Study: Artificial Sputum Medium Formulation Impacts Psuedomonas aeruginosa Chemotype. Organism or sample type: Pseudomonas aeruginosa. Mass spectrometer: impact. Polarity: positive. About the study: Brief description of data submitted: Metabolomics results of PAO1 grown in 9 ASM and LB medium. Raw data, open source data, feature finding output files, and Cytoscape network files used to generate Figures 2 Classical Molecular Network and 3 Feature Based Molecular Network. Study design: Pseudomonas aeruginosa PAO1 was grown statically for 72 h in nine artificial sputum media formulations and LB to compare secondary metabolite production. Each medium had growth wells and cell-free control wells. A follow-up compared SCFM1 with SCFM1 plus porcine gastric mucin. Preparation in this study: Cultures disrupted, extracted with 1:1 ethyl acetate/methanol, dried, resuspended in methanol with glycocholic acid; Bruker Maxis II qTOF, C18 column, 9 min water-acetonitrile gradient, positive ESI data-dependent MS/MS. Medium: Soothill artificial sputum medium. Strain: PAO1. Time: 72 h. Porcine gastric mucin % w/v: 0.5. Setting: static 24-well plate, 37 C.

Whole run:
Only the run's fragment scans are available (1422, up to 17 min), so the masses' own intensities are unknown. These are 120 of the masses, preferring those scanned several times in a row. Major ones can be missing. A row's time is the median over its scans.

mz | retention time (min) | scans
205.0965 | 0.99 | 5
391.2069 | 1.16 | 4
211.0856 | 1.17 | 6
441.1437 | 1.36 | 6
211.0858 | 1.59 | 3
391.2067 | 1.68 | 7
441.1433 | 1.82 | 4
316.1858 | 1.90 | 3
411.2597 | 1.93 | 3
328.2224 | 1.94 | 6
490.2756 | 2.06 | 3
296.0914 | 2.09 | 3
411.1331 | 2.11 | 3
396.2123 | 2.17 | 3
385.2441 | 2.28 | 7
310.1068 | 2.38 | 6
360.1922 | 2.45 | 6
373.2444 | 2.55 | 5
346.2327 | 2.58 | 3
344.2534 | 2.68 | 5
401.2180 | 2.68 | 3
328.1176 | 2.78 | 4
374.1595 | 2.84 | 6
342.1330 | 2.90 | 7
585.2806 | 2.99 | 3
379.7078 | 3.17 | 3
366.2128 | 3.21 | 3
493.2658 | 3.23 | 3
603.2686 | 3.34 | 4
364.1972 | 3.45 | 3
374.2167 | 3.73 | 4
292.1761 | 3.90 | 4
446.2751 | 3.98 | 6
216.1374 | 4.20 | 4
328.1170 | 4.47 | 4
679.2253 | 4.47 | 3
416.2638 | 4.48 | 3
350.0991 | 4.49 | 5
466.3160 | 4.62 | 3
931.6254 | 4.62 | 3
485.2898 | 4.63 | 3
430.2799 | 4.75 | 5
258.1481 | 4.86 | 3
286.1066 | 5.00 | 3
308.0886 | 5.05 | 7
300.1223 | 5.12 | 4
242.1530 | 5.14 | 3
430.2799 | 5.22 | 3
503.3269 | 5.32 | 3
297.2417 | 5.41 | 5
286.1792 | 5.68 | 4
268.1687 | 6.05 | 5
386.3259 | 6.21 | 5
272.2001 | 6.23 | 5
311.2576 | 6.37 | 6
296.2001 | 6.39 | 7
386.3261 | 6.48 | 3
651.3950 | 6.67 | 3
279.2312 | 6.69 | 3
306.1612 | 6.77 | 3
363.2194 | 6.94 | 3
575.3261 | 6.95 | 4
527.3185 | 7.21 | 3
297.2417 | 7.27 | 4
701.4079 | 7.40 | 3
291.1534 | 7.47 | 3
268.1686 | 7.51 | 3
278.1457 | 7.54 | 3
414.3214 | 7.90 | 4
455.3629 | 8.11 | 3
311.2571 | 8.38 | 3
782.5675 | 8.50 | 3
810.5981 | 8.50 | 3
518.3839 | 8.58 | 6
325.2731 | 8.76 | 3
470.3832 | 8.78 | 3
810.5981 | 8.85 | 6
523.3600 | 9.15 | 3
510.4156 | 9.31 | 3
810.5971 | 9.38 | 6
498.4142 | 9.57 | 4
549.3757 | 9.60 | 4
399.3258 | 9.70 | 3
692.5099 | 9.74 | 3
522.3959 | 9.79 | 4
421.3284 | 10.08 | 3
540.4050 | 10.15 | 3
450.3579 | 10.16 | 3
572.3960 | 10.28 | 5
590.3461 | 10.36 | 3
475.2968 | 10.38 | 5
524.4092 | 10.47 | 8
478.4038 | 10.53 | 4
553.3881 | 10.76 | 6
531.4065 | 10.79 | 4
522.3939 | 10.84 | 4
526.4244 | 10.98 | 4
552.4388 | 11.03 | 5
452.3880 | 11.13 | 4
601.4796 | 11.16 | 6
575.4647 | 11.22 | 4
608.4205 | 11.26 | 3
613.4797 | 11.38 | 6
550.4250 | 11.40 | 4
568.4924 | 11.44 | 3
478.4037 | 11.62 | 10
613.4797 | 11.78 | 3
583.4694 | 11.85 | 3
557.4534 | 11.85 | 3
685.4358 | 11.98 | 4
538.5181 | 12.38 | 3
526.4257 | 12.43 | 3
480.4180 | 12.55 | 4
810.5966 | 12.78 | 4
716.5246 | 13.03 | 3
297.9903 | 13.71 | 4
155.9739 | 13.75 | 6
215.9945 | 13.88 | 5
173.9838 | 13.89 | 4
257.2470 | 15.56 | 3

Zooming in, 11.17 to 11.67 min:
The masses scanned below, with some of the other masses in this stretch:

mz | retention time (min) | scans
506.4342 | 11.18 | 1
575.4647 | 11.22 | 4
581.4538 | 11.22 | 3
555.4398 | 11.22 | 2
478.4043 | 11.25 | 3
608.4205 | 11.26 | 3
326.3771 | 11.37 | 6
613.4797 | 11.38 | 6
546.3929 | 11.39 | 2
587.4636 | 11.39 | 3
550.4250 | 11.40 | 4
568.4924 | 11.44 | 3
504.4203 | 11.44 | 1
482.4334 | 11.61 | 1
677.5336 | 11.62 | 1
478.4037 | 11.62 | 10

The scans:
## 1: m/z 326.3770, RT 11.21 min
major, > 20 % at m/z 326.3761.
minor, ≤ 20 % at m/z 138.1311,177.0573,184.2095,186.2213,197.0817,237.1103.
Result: [M]+ of C22H48N; a weak lead is Didecyl-dimethylammonium, CCCCCCCCCC[N+](C)(C)CCCCCCCCCC or something close to it. Likely class: Organonitrogen compounds.

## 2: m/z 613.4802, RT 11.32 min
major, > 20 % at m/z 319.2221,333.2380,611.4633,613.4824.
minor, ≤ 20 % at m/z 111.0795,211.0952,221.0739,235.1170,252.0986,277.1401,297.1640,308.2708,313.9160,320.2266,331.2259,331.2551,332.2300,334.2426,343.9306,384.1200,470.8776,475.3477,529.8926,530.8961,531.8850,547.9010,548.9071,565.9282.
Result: Tentative composition C39H65O5+. This scan alone may not settle the call.

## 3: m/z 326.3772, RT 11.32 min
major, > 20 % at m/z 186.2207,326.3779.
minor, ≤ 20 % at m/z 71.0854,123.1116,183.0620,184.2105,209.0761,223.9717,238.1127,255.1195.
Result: Peaks explained: 186.2207 C12H28N+, 71.0854 C5H11+. The ion is C22H48N+. Likely class: Organonitrogen compounds.

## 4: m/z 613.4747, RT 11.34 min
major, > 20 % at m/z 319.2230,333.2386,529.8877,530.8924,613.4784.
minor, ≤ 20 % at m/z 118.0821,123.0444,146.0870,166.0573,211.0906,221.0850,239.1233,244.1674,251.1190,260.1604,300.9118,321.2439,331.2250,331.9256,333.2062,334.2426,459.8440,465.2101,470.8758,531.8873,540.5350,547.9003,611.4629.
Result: Tentative composition C37H66NaO5+. This scan alone may not settle the call.

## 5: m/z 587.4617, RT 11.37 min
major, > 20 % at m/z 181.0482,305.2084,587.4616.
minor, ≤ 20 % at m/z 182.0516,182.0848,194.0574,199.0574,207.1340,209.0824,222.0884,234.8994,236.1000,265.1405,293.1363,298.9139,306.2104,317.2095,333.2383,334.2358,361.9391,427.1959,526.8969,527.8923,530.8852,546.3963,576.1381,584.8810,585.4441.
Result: Tentative composition C37H63O5+. This scan alone may not settle the call.

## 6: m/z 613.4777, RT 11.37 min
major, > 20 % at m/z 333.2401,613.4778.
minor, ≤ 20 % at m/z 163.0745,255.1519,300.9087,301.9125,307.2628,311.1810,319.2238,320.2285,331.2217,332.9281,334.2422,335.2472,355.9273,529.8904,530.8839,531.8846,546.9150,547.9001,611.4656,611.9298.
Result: Tentative composition C39H65O5+. This scan alone may not settle the call.

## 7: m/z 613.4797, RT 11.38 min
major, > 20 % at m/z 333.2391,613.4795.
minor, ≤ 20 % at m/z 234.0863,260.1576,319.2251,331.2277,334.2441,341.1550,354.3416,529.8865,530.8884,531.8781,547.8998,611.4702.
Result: Tentative composition C39H65O5+. This scan alone may not settle the call.

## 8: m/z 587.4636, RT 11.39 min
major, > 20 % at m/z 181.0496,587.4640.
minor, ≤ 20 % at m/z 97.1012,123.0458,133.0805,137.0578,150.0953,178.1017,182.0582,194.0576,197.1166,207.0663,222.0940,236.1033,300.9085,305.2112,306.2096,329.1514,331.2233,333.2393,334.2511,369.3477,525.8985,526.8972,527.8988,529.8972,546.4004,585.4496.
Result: Tentative composition C37H63O5+. This scan alone may not settle the call.

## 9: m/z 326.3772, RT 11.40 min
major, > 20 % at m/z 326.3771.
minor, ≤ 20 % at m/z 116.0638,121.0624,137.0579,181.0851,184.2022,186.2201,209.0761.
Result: [M]+ of C22H48N; a weak lead is Didecyl-dimethylammonium, CCCCCCCCCC[N+](C)(C)CCCCCCCCCC or something close to it.

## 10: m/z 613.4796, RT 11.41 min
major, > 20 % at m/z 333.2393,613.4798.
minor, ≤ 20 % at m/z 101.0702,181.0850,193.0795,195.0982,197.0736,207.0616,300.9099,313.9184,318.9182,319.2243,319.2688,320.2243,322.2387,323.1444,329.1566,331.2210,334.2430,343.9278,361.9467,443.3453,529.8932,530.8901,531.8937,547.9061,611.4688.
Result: Tentative composition C39H65O5+. This scan alone may not settle the call.

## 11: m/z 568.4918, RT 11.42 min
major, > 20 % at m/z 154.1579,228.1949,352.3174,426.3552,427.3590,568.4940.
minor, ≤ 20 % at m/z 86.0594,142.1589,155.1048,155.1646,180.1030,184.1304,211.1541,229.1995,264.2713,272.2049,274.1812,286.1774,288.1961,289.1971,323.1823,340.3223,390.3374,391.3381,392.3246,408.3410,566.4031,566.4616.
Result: Small ions: 154.1579 C10H20N+, 142.1589 C9H20N+, 86.0594 C4H8NO+.

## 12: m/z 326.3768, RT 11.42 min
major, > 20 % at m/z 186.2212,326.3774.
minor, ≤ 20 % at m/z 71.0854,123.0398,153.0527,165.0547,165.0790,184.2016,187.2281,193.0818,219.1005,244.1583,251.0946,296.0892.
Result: [M]+ of C22H48N; a weak lead is Didecyl-dimethylammonium, CCCCCCCCCC[N+](C)(C)CCCCCCCCCC or something close to it.

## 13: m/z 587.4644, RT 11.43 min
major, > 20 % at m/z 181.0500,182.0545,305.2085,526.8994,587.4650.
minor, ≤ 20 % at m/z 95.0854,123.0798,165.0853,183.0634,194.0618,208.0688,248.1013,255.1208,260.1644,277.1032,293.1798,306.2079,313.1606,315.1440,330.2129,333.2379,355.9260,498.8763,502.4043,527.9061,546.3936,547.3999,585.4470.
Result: Tentative composition C37H63O5+. This scan alone may not settle the call.

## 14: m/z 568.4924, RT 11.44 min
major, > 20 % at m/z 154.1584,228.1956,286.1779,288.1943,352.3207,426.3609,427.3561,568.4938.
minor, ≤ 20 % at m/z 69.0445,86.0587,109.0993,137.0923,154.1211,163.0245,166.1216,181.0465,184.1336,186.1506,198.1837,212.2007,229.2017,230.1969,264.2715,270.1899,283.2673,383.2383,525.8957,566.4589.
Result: Fragment formulas: 352.3207 C22H42NO2+, 228.1956 C13H26NO2+, 154.1584 C10H20N+. Tentative composition C34H66NO5+.

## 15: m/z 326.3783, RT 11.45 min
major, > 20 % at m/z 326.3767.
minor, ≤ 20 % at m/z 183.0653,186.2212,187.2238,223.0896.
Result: Didecyl-dimethylammonium, CCCCCCCCCC[N+](C)(C)CCCCCCCCCC or a close isomer (C22H48N, [M]+).

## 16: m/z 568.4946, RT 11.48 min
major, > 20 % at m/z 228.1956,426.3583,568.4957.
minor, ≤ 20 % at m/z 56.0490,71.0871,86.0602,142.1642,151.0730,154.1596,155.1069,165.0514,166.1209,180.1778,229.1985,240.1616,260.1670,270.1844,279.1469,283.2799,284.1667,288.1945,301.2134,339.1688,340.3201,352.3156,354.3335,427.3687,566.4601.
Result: Small ions: 155.1069 C9H15O2+, 86.0602 C4H8NO+, 56.0490 C3H6N+. Candidate ion formulas, none certain: C34H66NO5+, score 0.17.

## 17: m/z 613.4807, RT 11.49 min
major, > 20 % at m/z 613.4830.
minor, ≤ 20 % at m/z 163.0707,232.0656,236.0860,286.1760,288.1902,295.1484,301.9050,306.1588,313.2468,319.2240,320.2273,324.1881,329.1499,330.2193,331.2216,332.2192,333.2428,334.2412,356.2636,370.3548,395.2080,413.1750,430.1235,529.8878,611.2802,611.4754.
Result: Tentative composition C39H65O5+. This scan alone may not settle the call.

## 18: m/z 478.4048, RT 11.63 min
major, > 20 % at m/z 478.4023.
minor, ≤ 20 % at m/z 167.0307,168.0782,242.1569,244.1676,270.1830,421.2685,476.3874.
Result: Candidate ion formulas, none certain: C33H52NO+, score 0.20.

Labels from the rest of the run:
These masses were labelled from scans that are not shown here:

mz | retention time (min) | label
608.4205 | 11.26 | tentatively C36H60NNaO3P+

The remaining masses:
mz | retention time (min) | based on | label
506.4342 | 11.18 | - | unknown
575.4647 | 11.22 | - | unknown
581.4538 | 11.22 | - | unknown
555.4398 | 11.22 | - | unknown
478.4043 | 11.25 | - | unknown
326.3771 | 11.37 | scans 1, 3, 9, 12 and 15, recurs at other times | Didecyl-dimethylammonium or an isomer, C22H48N [M]+, usually a lab contaminant (perhaps background, or a peak's tail)
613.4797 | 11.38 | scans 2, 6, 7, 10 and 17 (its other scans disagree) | tentatively C39H65O5+
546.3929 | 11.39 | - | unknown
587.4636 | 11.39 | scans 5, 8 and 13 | tentatively C37H63O5+
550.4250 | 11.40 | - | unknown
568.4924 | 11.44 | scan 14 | tentatively C34H66NO5+
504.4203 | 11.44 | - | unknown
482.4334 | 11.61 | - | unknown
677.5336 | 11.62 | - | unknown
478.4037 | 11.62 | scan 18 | unknown